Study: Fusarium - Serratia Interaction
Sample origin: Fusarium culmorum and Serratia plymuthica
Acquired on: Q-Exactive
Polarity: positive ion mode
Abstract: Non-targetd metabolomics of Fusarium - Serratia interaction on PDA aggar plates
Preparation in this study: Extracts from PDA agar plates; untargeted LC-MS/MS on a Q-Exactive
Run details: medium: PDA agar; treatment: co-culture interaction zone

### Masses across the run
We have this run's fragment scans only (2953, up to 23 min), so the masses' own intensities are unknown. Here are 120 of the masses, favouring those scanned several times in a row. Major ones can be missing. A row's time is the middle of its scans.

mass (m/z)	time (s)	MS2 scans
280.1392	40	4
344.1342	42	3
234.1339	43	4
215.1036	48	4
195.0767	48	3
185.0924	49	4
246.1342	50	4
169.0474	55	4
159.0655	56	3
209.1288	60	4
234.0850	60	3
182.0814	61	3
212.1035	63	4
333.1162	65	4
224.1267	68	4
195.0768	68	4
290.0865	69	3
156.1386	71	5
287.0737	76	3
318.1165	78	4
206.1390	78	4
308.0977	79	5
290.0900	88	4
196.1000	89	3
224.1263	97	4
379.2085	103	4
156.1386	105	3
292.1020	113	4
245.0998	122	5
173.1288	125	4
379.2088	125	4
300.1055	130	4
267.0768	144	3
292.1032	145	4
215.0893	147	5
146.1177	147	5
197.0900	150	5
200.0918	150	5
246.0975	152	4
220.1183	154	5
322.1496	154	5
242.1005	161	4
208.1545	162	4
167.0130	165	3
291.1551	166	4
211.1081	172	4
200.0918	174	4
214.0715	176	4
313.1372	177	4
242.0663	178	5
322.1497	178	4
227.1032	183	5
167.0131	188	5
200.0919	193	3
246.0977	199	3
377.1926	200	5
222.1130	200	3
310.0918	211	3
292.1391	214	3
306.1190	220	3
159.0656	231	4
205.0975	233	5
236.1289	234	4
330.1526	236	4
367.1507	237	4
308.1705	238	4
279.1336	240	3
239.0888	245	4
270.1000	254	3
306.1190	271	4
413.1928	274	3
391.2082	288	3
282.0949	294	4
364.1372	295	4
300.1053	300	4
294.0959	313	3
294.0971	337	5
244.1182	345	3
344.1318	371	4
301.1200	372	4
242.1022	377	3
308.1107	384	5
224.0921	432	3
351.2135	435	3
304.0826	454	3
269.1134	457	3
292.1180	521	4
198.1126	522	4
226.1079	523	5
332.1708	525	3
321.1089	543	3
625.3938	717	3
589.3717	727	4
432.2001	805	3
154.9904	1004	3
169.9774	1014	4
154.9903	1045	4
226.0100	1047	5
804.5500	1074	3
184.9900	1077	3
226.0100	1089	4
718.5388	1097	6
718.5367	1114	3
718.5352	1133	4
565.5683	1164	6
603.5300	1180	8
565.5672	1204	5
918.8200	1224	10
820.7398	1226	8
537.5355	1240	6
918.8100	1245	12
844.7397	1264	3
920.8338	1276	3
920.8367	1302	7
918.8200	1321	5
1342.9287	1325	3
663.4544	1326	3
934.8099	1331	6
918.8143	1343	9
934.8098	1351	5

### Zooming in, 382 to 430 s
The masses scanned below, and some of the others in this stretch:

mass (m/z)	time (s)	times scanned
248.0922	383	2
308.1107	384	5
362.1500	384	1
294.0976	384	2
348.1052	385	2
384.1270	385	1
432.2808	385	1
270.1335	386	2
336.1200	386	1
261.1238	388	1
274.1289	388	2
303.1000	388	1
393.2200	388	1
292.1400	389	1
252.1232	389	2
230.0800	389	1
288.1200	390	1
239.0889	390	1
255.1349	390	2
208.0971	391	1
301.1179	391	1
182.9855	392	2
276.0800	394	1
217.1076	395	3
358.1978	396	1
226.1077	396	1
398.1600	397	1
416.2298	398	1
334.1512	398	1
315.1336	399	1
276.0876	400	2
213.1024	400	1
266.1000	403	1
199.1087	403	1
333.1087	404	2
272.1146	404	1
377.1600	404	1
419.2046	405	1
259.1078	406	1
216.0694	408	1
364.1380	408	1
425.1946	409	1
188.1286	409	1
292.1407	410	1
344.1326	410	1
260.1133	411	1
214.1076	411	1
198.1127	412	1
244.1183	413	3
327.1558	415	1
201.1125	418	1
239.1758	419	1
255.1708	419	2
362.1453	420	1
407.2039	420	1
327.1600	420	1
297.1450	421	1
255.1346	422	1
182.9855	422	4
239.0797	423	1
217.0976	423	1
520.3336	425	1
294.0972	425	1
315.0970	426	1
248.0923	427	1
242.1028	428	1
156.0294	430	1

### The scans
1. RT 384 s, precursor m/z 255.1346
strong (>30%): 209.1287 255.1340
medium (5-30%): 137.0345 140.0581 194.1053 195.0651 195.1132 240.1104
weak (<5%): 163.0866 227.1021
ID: Tentative composition C12H19N2O4+.
Annotated peaks: 137.0345 C6H5N2O2+ loss of C6H14O2 | 140.0581 C6H8N2O2+• | 163.0866 C9H11N2O+ loss of C3H8O3 | 194.1053 C10H14N2O2+• | 195.0651 C10H11O4+ loss of C2H8N2 | 195.1132 C10H15N2O2+ loss of C2H4O2 | 209.1287 C11H17N2O2+ loss of CH2O2 | 227.1021 C10H15N2O4+ loss of C2H4 | 240.1104 C11H16N2O4+• | 255.1340 C12H19N2O4+ precursor

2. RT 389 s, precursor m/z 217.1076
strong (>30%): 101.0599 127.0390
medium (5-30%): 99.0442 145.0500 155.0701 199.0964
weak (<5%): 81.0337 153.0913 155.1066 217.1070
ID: Tentative composition C10H17O5+.
Annotated peaks: 81.0337 C5H5O+ loss of C5H12O4 | 99.0442 C5H7O2+ loss of C5H10O3 | 101.0599 C5H9O2+ loss of C5H8O3 | 127.0390 C6H7O3+ loss of C4H10O2 | 145.0500 C6H9O4+ loss of C4H8O | 153.0913 C9H13O2+ loss of CH2O2 + H2O | 155.0701 C8H11O3+ loss of C2H6O2 | 155.1066 C9H15O2+ loss of CH2O3 | 199.0964 C10H15O4+ loss of H2O | 217.1070 C10H17O5+ precursor

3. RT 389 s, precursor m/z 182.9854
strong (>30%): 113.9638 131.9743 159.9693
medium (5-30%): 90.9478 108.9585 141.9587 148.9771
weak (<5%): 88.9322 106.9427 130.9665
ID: Reads as inorganic or metal-containing ion.

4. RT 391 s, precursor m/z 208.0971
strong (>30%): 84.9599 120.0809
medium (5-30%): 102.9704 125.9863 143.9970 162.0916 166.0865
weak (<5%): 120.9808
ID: [M+H]+ of N-acetylphenylalanine (C11H13NO3); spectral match. CC(=O)NC(Cc1ccccc1)C(=O)O.
Annotated peaks: 120.0809 C8H10N+ phenylalanine immonium | 162.0916 C10H12NO+ loss of CH2O2 | 166.0865 C9H12NO2+ loss of C2H2O

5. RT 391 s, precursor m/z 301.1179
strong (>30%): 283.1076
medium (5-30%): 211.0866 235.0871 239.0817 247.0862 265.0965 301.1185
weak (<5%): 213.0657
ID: [M+H]+ of C16H16N2O4; best candidate, uncertain: 3,4,5-trihydroxy-1-(9H-pyrido[3,4-b]indol-1-yl)pentan-1-one, O=C(CC(O)C(O)CO)c1nccc2c1[nH]c1ccccc12.
Annotated peaks: 211.0866 C13H11N2O+ loss of C3H6O3 | 235.0871 C15H11N2O+ | 239.0817 C14H11N2O2+ loss of C2H6O2 | 247.0862 C16H11N2O+ loss of 3 H2O | 265.0965 C16H13N2O2+ loss of 2 H2O | 283.1076 C16H15N2O3+ loss of H2O | 301.1185 C16H17N2O4+ precursor
Structure candidates for C16H16N2O4 [M+H]+, most likely first: 3,4,5-trihydroxy-1-(9H-pyrido[3,4-b]indol-1-yl)pentan-1-one, O=C(CC(O)C(O)CO)c1nccc2c1[nH]c1ccccc12 (0.64) | 3,4,5-trihydroxy-2-(9H-pyrido[3,4-b]indol-1-yl)pentanal, O=CC(c1nccc2c1[nH]c1ccccc12)C(O)C(O)CO (0.03) | none of these (0.33)

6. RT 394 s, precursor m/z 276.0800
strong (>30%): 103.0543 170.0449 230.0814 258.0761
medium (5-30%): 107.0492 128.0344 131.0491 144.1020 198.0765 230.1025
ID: Fragments with one fitting formula: 103.0543 C8H7+. Formula: undetermined. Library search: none.

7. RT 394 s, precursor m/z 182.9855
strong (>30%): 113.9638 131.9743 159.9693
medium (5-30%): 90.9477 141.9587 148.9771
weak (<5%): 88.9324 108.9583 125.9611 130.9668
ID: Reads as inorganic or metal-containing ion.

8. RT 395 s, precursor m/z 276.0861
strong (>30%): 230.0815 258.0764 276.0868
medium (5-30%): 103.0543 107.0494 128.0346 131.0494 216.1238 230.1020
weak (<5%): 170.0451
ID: C14H14NO5+; most likely C14H13NO5 as [M+H]+. No structure assigned.
Annotated peaks: 103.0543 C8H7+ loss of C6H7NO5 | 107.0494 C7H7O+ loss of C7H7NO4 | 128.0346 C5H6NO3+ loss of C9H8O2 | 131.0494 C9H7O+ loss of C5H7NO4 | 230.0815 C13H12NO3+ loss of CH2O2 | 258.0764 C14H12NO4+ loss of H2O | 276.0868 C14H14NO5+ precursor

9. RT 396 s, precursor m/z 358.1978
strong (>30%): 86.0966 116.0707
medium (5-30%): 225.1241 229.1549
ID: C16H28N3O6+; most likely C16H27N3O6 as [M+H]+. No structure assigned. Class: Carboxylic acids and derivatives.
Annotated peaks: 86.0966 C5H12N+ | 116.0707 C5H10NO2+ | 225.1241 C11H17N2O3+ loss of C5H11NO3 | 229.1549 C11H21N2O3+ loss of C5H7NO3
Structure candidates for C16H27N3O6 [M+H]+, most likely first: CCC(C)C(NC(=O)C(CO)NC(C)=O)C(=O)N1CCCC1C(=O)O (in silico) (0.12) | none of these (0.88)

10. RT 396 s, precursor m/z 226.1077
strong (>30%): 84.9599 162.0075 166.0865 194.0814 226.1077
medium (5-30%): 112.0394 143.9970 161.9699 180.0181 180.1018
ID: C11H16NO4+; most likely C11H15NO4 as [M+H]+. No structure assigned.
Annotated peaks: 112.0394 C5H6NO2+ loss of C6H10O2 | 166.0865 C9H12NO2+ loss of C2H4O2 | 180.1018 C10H14NO2+ loss of CH2O2 | 194.0814 C10H12NO3+ loss of CH4O | 226.1077 C11H16NO4+ precursor

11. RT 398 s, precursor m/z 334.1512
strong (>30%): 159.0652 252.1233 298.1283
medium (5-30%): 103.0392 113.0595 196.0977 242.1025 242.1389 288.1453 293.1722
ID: The ion is C14H24NO8+. Class: Carboxylic acids and derivatives.
Annotated peaks: 103.0392 C4H7O3+ | 113.0595 C6H9O2+ | 159.0652 C7H11O4+ loss of C7H13NO4 | 196.0977 C10H14NO3+ loss of C4H10O5 | 242.1025 C11H16NO5+ loss of C3H8O3 | 242.1389 C12H20NO4+ loss of C2H4O4 | 252.1233 C13H18NO4+ | 288.1453 C13H22NO6+ loss of CH2O2 | 298.1283 C14H20NO6+ loss of 2 H2O

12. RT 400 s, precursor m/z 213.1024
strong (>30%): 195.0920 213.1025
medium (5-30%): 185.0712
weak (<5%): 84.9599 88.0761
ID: C13H13N2O+; most likely C13H12N2O as [M+H]+. No structure assigned.
Annotated peaks: 185.0712 C11H9N2O+ loss of C2H4 | 195.0920 C13H11N2+ loss of H2O | 213.1025 C13H13N2O+ precursor
Structure candidates for C13H12N2O [M+H]+, most likely first: Cordysinin C, CC(O)c1nccc2c1[nH]c1ccccc12 (0.14) | 2-(9H-beta-Carbolin-1-yl)ethanol, OCCc1nccc2c1[nH]c1ccccc12 (0.06) | 1-(1H-perimidin-2-yl)ethanol, CC(O)C1=Nc2cccc3cccc(c23)N1 (0.04) | 1-(9H-pyrido[3,4-b]indol-3-yl)ethanol, CC(O)c1cc2c(cn1)[nH]c1ccccc12 (0.03) | none of these (0.73)

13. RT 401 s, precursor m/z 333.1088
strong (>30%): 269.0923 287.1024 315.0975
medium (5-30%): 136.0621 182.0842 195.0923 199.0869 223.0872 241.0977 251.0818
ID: C16H17N2O6+; most likely C16H16N2O6 as [M+H]+. No structure assigned.
Annotated peaks: 195.0923 C13H11N2+ loss of C3H6O6 | 199.0869 C12H11N2O+ loss of C4H6O5 | 223.0872 C14H11N2O+ loss of C2H6O5 | 241.0977 C14H13N2O2+ loss of C2H4O4 | 251.0818 C15H11N2O2+ | 269.0923 C15H13N2O3+ loss of CH2O2 + H2O | 287.1024 C15H15N2O4+ loss of CH2O2 | 315.0975 C16H15N2O5+ loss of H2O
Structure candidates for C16H16N2O6 [M+H]+, most likely first: O=C(O)CCC1(C(=O)O)NC(C(=O)O)Cc2c1[nH]c1ccccc21 (0.23) | Nc1ccc(-c2ccc(N)c(OCC(=O)O)c2)cc1OCC(=O)O (0.17) | Nc1ccc(-c2ccc(N)c(C(O)C(=O)O)c2)cc1C(O)C(=O)O (0.10) | none of these (0.50)

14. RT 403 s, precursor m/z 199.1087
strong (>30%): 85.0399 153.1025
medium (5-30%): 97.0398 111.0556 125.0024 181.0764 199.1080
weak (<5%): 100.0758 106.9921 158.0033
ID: C9H15N2O3+; most likely C9H14N2O3 as [M+H]+. No structure assigned.
Annotated peaks: 85.0399 C3H5N2O+ loss of C6H10O2 | 97.0398 C4H5N2O+ loss of C5H10O2 | 100.0758 C5H10NO+ loss of C4H5NO2 | 111.0556 C5H7N2O+ loss of C4H8O2 | 153.1025 C8H13N2O+ loss of CH2O2 | 199.1080 C9H15N2O3+ precursor
Structure candidates for C9H14N2O3 [M+H]+, most likely first: 2-[(2-isocyanoacetyl)amino]-4-methylpentanoic acid, [C-]#[N+]CC(=O)NC(CC(C)C)C(=O)O (0.25) | 4-methyl-2-(2-oxo-1H-imidazol-3-yl)pentanoic acid, CC(C)CC(C(=O)O)n1cc[nH]c1=O (0.07) | none of these (0.68)

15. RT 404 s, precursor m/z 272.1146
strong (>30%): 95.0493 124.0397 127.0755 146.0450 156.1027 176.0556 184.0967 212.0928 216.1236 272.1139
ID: Mass differences fit C2H4O2 to 212.0928. Ranked ion formulas (unconfirmed): C12H18NO6+ 0.69. The first would be C12H17NO6 as [M+H]+. Under C12H18NO6+: fragments: 216.1236 C10H18NO4+, 212.0928 C10H14NO4+, 184.0967 C9H14NO3+, 176.0556 C6H10NO5+, 156.1027 C8H14NO2+, 146.0450 C5H8NO4+, 127.0755 C7H11O2+, 124.0397 C6H6NO2+, 95.0493 C6H7O+. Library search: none.

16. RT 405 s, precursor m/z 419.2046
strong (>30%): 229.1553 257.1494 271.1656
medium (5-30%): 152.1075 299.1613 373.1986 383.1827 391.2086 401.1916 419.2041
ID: The ion is C18H31N2O9+.
Annotated peaks: 152.1075 C9H14NO+ | 229.1553 C11H21N2O3+ loss of C7H10O6 | 257.1494 C12H21N2O4+ loss of C6H10O5 | 271.1656 C13H23N2O4+ loss of C5H8O5 | 299.1613 C14H23N2O5+ loss of C4H8O4 | 373.1986 C17H29N2O7+ loss of CH2O2 | 383.1827 C18H27N2O7+ loss of 2 H2O | 391.2086 C17H31N2O8+ loss of CO | 401.1916 C18H29N2O8+ loss of H2O | 419.2041 C18H31N2O9+ precursor

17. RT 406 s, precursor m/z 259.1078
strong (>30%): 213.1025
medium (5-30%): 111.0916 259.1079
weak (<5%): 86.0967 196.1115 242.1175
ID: C14H15N2O3+; most likely C14H14N2O3 as [M+H]+. No structure assigned.
Annotated peaks: 111.0916 C6H11N2+ loss of C8H4O3 | 213.1025 C13H13N2O+ loss of CH2O2 | 259.1079 C14H15N2O3+ precursor

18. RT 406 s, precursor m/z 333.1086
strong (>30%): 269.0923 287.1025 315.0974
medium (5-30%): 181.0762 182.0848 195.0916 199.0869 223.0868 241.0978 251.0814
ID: C16H17N2O6+; most likely C16H16N2O6 as [M+H]+. No structure assigned.
Annotated peaks: 181.0762 C12H9N2+ loss of C4H8O6 | 195.0916 C13H11N2+ loss of C3H6O6 | 199.0869 C12H11N2O+ loss of C4H6O5 | 223.0868 C14H11N2O+ loss of C2H6O5 | 241.0978 C14H13N2O2+ loss of C2H4O4 | 251.0814 C15H11N2O2+ | 269.0923 C15H13N2O3+ loss of CH2O2 + H2O | 287.1025 C15H15N2O4+ loss of CH2O2 | 315.0974 C16H15N2O5+ loss of H2O
Structure candidates for C16H16N2O6 [M+H]+, most likely first: O=C(O)CCC1(C(=O)O)NC(C(=O)O)Cc2c1[nH]c1ccccc21 (0.23) | Nc1ccc(-c2ccc(N)c(OCC(=O)O)c2)cc1OCC(=O)O (0.17) | Nc1ccc(-c2ccc(N)c(C(O)C(=O)O)c2)cc1C(O)C(=O)O (0.10) | none of these (0.50)

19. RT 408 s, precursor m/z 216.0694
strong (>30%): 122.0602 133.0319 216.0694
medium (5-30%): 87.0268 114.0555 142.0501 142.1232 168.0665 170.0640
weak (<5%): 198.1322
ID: The ion is C9H14NO3S+. Class: Carboxylic acids and derivatives.
Annotated peaks: 87.0268 C4H7S+ loss of C5H7NO3 | 114.0555 C5H8NO2+ loss of C4H6OS | 122.0602 C7H8NO+ loss of C2H6O2S | 133.0319 C5H9O2S+ loss of C4H5NO | 142.0501 C6H8NO3+ loss of C3H6S | 168.0665 C8H10NO3+ loss of CH4S | 170.0640 C8H12NOS+ loss of CH2O2 | 216.0694 C9H14NO3S+ precursor

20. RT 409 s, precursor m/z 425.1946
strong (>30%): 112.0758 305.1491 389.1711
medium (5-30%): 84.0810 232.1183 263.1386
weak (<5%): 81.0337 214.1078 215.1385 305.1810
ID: C20H29N2O8+; most likely C20H28N2O8 as [M+H]+. No structure assigned. Class: Carboxylic acids and derivatives.
Annotated peaks: 81.0337 C5H5O+ | 84.0810 C5H10N+ | 112.0758 C6H10NO+ | 232.1183 C10H18NO5+ loss of C10H11NO3 | 263.1386 C14H19N2O3+ loss of C6H10O5 | 305.1491 C16H21N2O4+ loss of C4H8O4 | 389.1711 C20H25N2O6+ loss of 2 H2O

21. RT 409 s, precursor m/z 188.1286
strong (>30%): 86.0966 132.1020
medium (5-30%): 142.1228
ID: C9H18NO3+; most likely C9H17NO3 as [M+H]+. No structure assigned.
Annotated peaks: 86.0966 C5H12N+ loss of C4H6O3 | 132.1020 C6H14NO2+ loss of C3H4O | 142.1228 C8H16NO+ loss of CH2O2
Structure candidates for C9H17NO3 [M+H]+, most likely first: 4-methyl-2-(propanoylamino)pentanoic acid, CCC(=O)NC(CC(C)C)C(=O)O (0.22) | none of these (0.78)

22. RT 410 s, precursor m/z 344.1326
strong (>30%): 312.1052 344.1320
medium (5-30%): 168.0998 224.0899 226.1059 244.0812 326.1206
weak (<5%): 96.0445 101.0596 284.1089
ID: Tentative composition C13H23NNaO8+. This scan alone may not settle the call.
Annotated peaks: 168.0998 C7H15NNaO2+ loss of C6H8O6 | 224.0899 C9H15NNaO4+ loss of C4H8O4 | 226.1059 C9H17NNaO4+ loss of C4H6O4 | 244.0812 C10H14NO6+ | 312.1052 C12H19NNaO7+ loss of CH4O | 326.1206 C13H21NNaO7+ loss of H2O | 344.1320 C13H23NNaO8+ precursor

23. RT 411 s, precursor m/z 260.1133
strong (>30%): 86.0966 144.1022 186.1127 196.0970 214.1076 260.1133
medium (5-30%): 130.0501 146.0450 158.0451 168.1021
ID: C11H18NO6+; most likely C11H17NO6 as [M+H]+. No structure assigned. Class: Carboxylic acids and derivatives.
Annotated peaks: 86.0966 C5H12N+ loss of C6H6O6 | 130.0501 C5H8NO3+ loss of C6H10O3 | 144.1022 C7H14NO2+ loss of C4H4O4 | 146.0450 C5H8NO4+ loss of C6H10O2 | 158.0451 C6H8NO4+ loss of C5H10O2 | 168.1021 C9H14NO2+ loss of C2H4O4 | 186.1127 C9H16NO3+ loss of C2H2O3 | 196.0970 C10H14NO3+ loss of CH2O2 + H2O | 214.1076 C10H16NO4+ loss of CH2O2 | 260.1133 C11H18NO6+ precursor
Structure candidates for C11H17NO6 [M+H]+, most likely first: CC(C)CC(C(=O)O)N1C(=O)COCC1C(=O)O (in silico) (0.06) | COC(=O)C1OC1C(=O)NC(CC(C)C)C(=O)O (0.04) | none of these (0.90)

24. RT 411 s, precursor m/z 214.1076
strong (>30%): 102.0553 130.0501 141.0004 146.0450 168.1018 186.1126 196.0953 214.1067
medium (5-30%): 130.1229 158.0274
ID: The ion is C10H16NO4+.
Annotated peaks: 102.0553 C4H8NO2+ loss of C6H8O2 | 130.0501 C5H8NO3+ loss of C5H8O | 130.1229 C7H16NO+ loss of C3O3 | 146.0450 C5H8NO4+ loss of C5H8 | 168.1018 C9H14NO2+ loss of CH2O2 | 186.1126 C9H16NO3+ loss of CO | 214.1067 C10H16NO4+ precursor

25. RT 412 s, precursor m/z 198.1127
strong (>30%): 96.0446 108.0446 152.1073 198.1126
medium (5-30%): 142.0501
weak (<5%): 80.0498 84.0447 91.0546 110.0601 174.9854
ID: The ion is C10H16NO3+.
Annotated peaks: 84.0447 C4H6NO+ loss of C6H10O2 | 96.0446 C5H6NO+ loss of C5H10O2 | 108.0446 C6H6NO+ loss of C4H10O2 | 110.0601 C6H8NO+ loss of C4H8O2 | 142.0501 C6H8NO3+ loss of C4H8 | 152.1073 C9H14NO+ loss of CH2O2 | 198.1126 C10H16NO3+ precursor

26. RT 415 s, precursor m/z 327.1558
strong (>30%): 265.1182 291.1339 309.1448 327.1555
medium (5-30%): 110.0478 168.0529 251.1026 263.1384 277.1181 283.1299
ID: C15H23N2O6+; most likely C15H22N2O6 as [M+H]+. No structure assigned.
Annotated peaks: 110.0478 C5H6N2O+• | 168.0529 C7H8N2O3+• | 251.1026 C12H15N2O4+ loss of C3H8O2 | 263.1384 C14H19N2O3+ loss of CH2O2 + H2O | 265.1182 C13H17N2O4+ loss of C2H6O2 | 277.1181 C14H17N2O4+ | 283.1299 C13H19N2O5+ loss of C2H4O | 291.1339 C15H19N2O4+ loss of 2 H2O | 309.1448 C15H21N2O5+ loss of H2O | 327.1555 C15H23N2O6+ precursor

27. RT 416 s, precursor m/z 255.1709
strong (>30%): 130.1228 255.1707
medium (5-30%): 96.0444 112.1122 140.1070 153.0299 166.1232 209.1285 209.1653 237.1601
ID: C13H23N2O3+; most likely C13H22N2O3 as [M+H]+. No structure assigned.
Annotated peaks: 96.0444 C5H6NO+ loss of C8H17NO2 | 112.1122 C7H14N+ loss of C6H9NO3 | 130.1228 C7H16NO+ loss of C6H7NO2 | 140.1070 C8H14NO+ loss of C5H9NO2 | 166.1232 C10H16NO+ loss of C3H7NO2 | 209.1285 C11H17N2O2+ loss of C2H6O | 209.1653 C12H21N2O+ loss of CH2O2 | 237.1601 C13H21N2O2+ loss of H2O | 255.1707 C13H23N2O3+ precursor

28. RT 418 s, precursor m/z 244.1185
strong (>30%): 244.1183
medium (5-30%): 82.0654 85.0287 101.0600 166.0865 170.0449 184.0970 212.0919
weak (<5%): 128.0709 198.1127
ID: The ion is C11H18NO5+.
Annotated peaks: 82.0654 C5H8N+ loss of C6H10O5 | 85.0287 C4H5O2+ loss of C7H13NO3 | 101.0600 C5H9O2+ loss of C6H9NO3 | 128.0709 C6H10NO2+ loss of C5H8O3 | 166.0865 C9H12NO2+ loss of C2H6O3 | 170.0449 C7H8NO4+ loss of C4H10O | 184.0970 C9H14NO3+ loss of C2H4O2 | 198.1127 C10H16NO3+ loss of CH2O2 | 212.0919 C10H14NO4+ loss of CH4O | 244.1183 C11H18NO5+ precursor

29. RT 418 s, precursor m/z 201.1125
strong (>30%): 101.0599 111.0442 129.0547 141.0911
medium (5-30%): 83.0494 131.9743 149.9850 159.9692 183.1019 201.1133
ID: The ion is C10H17O4+.
Annotated peaks: 83.0494 C5H7O+ loss of C5H10O3 | 101.0599 C5H9O2+ loss of C5H8O2 | 111.0442 C6H7O2+ loss of C4H10O2 | 129.0547 C6H9O3+ loss of C4H8O | 141.0911 C8H13O2+ loss of C2H4O2 | 183.1019 C10H15O3+ loss of H2O | 201.1133 C10H17O4+ precursor

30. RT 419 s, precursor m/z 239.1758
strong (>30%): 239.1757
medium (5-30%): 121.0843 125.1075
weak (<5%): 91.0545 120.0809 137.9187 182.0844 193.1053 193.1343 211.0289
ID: Tentative composition C13H23N2O2+.
Annotated peaks: 91.0545 C7H7+ loss of C6H16N2O2 | 120.0809 C8H10N+ loss of C5H13NO2 | 125.1075 C7H13N2+ loss of C6H10O2 | 193.1343 C11H17N2O+ loss of C2H6O | 239.1757 C13H23N2O2+ precursor

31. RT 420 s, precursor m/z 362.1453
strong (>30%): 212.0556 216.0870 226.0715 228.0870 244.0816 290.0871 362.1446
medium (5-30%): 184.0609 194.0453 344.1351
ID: C15H24NO9+; most likely C15H23NO9 as [M+H]+. No structure assigned.
Annotated peaks: 184.0609 C8H10NO4+ loss of C7H14O5 | 194.0453 C9H8NO4+ | 212.0556 C9H10NO5+ loss of C6H14O4 | 216.0870 C9H14NO5+ loss of C6H10O4 | 226.0715 C10H12NO5+ loss of C5H12O4 | 228.0870 C10H14NO5+ loss of C5H10O4 | 244.0816 C10H14NO6+ loss of C5H10O3 | 290.0871 C11H16NO8+ loss of C4H8O | 344.1351 C15H22NO8+ loss of H2O | 362.1446 C15H24NO9+ precursor

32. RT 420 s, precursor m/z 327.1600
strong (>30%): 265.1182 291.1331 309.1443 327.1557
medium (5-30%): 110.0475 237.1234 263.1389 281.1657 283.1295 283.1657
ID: Probably not a sample metabolite as such: calcium adduct ion, CaC14H27N2O4+.

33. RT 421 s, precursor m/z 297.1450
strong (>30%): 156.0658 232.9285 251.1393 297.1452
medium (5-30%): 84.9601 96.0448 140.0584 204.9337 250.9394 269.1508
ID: C14H21N2O5+; most likely C14H20N2O5 as [M+H]+. No structure assigned. This scan alone may not settle the call.
Annotated peaks: 96.0448 C5H6NO+ | 140.0584 C6H8N2O2+• | 156.0658 C7H10NO3+ loss of C7H11NO2 | 251.1393 C13H19N2O3+ loss of CH2O2 | 269.1508 C13H21N2O4+ loss of CO | 297.1452 C14H21N2O5+ precursor

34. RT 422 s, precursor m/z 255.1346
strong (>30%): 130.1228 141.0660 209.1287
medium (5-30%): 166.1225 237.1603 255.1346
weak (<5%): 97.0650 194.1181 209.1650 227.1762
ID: C12H19N2O4+; most likely C12H18N2O4 as [M+H]+. No structure assigned. Class: Carboxylic acids and derivatives.
Annotated peaks: 97.0650 C6H9O+ loss of C6H10N2O3 | 130.1228 C7H16NO+ loss of C5H3NO3 | 141.0660 C6H9N2O2+ loss of C6H10O2 | 166.1225 C10H16NO+ loss of C2H3NO3 | 209.1287 C11H17N2O2+ loss of CH2O2 | 255.1346 C12H19N2O4+ precursor

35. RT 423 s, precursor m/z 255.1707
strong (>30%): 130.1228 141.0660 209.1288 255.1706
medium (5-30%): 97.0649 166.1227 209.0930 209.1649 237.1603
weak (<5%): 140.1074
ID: The ion is C13H23N2O3+.
Annotated peaks: 97.0649 C6H9O+ loss of C7H14N2O2 | 130.1228 C7H16NO+ loss of C6H7NO2 | 140.1074 C8H14NO+ loss of C5H9NO2 | 141.0660 C6H9N2O2+ loss of C7H14O | 166.1227 C10H16NO+ loss of C3H7NO2 | 209.1288 C11H17N2O2+ loss of C2H6O | 209.1649 C12H21N2O+ loss of CH2O2 | 237.1603 C13H21N2O2+ loss of H2O | 255.1706 C13H23N2O3+ precursor

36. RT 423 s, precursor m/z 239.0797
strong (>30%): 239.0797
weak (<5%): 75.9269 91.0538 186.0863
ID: The ion is C12H12N2NaO2+. Another ion of the same compound would help confirm this.

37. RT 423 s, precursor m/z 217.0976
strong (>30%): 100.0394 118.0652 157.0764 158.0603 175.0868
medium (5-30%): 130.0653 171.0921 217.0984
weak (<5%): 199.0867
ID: Likely N-Acetyl-beta-oxotryptamine, CC(=O)NCC(=O)c1c[nH]c2ccccc12 (C12H12N2O2, [M+H]+).
Annotated peaks: 100.0394 C4H6NO2+ (*C(=O)CNC(C)=O) | 118.0652 C8H8N+ (*c1c[nH]c2ccccc12) | 130.0653 C9H8N+ indolylmethyl (quinolinium) | 157.0764 C10H9N2+ loss of C2H4O2 | 158.0603 C10H8NO+ (*CC(=O)c1c[nH]c2ccccc12) | 171.0921 C11H11N2+ loss of CH2O2 | 175.0868 C10H11N2O+ loss of C2H2O | 217.0984 C12H13N2O2+ precursor
Structure candidates for C12H12N2O2 [M+H]+, most likely first: N-Acetyl-beta-oxotryptamine, CC(=O)NCC(=O)c1c[nH]c2ccccc12 (0.71) | N-[(1S)-1-(1H-indol-3-yl)-2-oxoethyl]acetamide, CC(=O)NC(C=O)c1c[nH]c2ccccc12 (0.04) | none of these (0.25)

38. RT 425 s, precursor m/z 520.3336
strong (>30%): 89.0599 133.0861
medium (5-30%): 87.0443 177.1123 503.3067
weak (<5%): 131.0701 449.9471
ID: [M+NH4]+ of undecaethylene glycol (C22H46O12); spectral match. OCCOCCOCCOCCOCCOCCOCCOCCOCCOCCOCCO Isomers are not excluded.
Annotated peaks: 87.0443 C4H7O2+ | 89.0599 C4H9O2+ (*CCOCCO) | 131.0701 C6H11O3+ | 133.0861 C6H13O3+ (*CCOCCOCCO) | 177.1123 C8H17O4+ (*CCOCCOCCOCCO) | 503.3067 C22H47O12+ loss of NH3

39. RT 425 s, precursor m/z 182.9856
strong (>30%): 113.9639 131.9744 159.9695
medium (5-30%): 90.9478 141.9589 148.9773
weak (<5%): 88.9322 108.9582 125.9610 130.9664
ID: Reads as inorganic or metal-containing ion.

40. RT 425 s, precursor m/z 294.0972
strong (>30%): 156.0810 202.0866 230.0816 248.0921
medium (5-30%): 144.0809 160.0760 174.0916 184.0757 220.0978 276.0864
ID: The ion is C14H16NO6+. Class: Carboxylic acids and derivatives.
Annotated peaks: 144.0809 C10H10N+ loss of C4H6O6 | 156.0810 C11H10N+ loss of C3H6O6 | 160.0760 C10H10NO+ loss of C4H6O5 | 174.0916 C11H12NO+ loss of C3H4O5 | 184.0757 C12H10NO+ loss of C2H6O5 | 202.0866 C12H12NO2+ loss of C2H4O4 | 220.0978 C12H14NO3+ loss of C2H2O3 | 230.0816 C13H12NO3+ loss of CH2O2 + H2O | 248.0921 C13H14NO4+ loss of CH2O2 | 276.0864 C14H14NO5+ loss of H2O

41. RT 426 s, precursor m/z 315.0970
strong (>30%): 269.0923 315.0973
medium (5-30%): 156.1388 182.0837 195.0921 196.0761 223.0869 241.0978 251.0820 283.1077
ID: C16H15N2O5+; most likely C16H14N2O5 as [M+H]+. No structure assigned.
Annotated peaks: 195.0921 C13H11N2+ loss of C3H4O5 | 196.0761 C13H10NO+ loss of C3H5NO4 | 223.0869 C14H11N2O+ loss of C2H4O4 | 241.0978 C14H13N2O2+ loss of C2H2O3 | 251.0820 C15H11N2O2+ loss of CH2O2 + H2O | 269.0923 C15H13N2O3+ loss of CH2O2 | 315.0973 C16H15N2O5+ precursor

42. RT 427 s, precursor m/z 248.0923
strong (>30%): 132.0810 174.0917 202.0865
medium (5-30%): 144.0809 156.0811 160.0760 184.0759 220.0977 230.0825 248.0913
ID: The ion is C13H14NO4+.
Annotated peaks: 132.0810 C9H10N+ loss of C4H4O4 | 144.0809 C10H10N+ loss of C3H4O4 | 156.0811 C11H10N+ loss of C2H4O4 | 160.0760 C10H10NO+ loss of C3H4O3 | 174.0917 C11H12NO+ loss of C2H2O3 | 184.0759 C12H10NO+ loss of CH2O2 + H2O | 202.0865 C12H12NO2+ loss of CH2O2 | 220.0977 C12H14NO3+ loss of CO | 230.0825 C13H12NO3+ loss of H2O | 248.0913 C13H14NO4+ precursor

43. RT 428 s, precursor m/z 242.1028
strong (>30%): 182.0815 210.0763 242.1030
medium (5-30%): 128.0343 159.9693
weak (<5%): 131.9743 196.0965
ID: C11H16NO5+; most likely C11H15NO5 as [M+H]+. No structure assigned.
Annotated peaks: 128.0343 C5H6NO3+ loss of C6H10O2 | 182.0815 C9H12NO3+ loss of C2H4O2 | 210.0763 C10H12NO4+ loss of CH4O | 242.1030 C11H16NO5+ precursor

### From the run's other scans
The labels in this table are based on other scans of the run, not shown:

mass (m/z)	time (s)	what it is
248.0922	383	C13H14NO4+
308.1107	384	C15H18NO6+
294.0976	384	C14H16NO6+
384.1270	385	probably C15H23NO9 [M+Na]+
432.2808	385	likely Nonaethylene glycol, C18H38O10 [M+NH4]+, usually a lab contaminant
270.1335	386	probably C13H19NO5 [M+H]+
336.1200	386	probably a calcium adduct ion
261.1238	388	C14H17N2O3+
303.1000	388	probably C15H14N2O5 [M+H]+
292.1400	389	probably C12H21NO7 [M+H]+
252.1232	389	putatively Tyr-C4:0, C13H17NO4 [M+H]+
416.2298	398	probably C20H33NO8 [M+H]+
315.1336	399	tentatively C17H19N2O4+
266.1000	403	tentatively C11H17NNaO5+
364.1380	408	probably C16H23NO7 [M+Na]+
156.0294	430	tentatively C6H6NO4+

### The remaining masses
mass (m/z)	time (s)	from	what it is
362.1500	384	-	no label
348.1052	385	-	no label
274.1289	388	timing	probably [M+H-H2O]+ of the molecule that gives 292.1400 (C12H21NO7)
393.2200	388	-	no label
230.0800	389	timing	probably [M+Na]+ of the molecule that gives 208.0971 (putatively N-acetylphenylalanine)
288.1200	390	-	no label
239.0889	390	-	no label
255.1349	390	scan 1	tentatively C12H19N2O4+
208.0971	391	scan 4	putatively N-acetylphenylalanine, C11H13NO3 [M+H]+
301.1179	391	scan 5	tentatively 3,4,5-trihydroxy-1-(9H-pyrido[3,4-b]indol-1-yl)pentan-1-one, C16H16N2O4 [M+H]+
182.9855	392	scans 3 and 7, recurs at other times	probably an inorganic or metal-containing ion (perhaps background, or a peak's tail)
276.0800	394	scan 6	no label
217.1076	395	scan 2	tentatively C10H17O5+
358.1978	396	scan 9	probably C16H27N3O6 [M+H]+
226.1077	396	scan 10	probably C11H15NO4 [M+H]+
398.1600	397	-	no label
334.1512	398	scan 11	C14H24NO8+
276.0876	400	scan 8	probably C14H13NO5 [M+H]+
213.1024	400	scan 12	probably C13H12N2O [M+H]+
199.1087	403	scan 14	probably C9H14N2O3 [M+H]+
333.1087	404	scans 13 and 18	probably C16H16N2O6 [M+H]+
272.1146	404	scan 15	no label
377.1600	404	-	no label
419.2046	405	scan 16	C18H31N2O9+
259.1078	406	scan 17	probably C14H14N2O3 [M+H]+
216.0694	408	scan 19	C9H14NO3S+
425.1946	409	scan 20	probably C20H28N2O8 [M+H]+
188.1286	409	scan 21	probably C9H17NO3 [M+H]+
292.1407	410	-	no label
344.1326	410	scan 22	tentatively C13H23NNaO8+
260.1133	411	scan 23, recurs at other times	probably C11H17NO6 [M+H]+ (perhaps background, or a peak's tail)
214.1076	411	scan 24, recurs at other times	C10H16NO4+ (perhaps background, or a peak's tail)
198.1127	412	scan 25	C10H16NO3+
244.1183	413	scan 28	C11H18NO5+
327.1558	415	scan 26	probably C15H22N2O6 [M+H]+
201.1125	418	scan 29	C10H17O4+
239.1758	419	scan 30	tentatively C13H23N2O2+
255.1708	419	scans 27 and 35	probably C13H22N2O3 [M+H]+
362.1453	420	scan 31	probably C15H23NO9 [M+H]+
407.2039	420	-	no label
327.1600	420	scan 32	probably a calcium adduct ion
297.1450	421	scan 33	probably C14H20N2O5 [M+H]+
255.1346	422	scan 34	probably C12H18N2O4 [M+H]+
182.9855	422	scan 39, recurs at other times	probably an inorganic or metal-containing ion (perhaps background, or a peak's tail)
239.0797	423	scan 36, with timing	probably [M+Na]+ of the molecule that gives 217.0976 (likely N-Acetyl-beta-oxotryptamine)
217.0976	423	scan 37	likely N-Acetyl-beta-oxotryptamine, C12H12N2O2 [M+H]+
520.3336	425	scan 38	putatively undecaethylene glycol, C22H46O12 [M+NH4]+, usually a lab contaminant
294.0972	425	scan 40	C14H16NO6+
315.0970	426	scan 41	probably C16H14N2O5 [M+H]+
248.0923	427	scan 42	C13H14NO4+
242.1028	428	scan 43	probably C11H15NO5 [M+H]+

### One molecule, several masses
- At 389 s, 2 masses probably come from one molecule, C12H21NO7: 292.1400 [M+H]+ and 274.1289 [M+H-H2O]+.
- At 391 s, 2 masses probably come from one molecule, putatively N-acetylphenylalanine (C11H13NO3): 208.0971 [M+H]+ and 230.0800 [M+Na]+.
- At 423 s, 2 masses probably come from one molecule, likely N-Acetyl-beta-oxotryptamine (C12H12N2O2): 217.0976 [M+H]+ and 239.0797 [M+Na]+.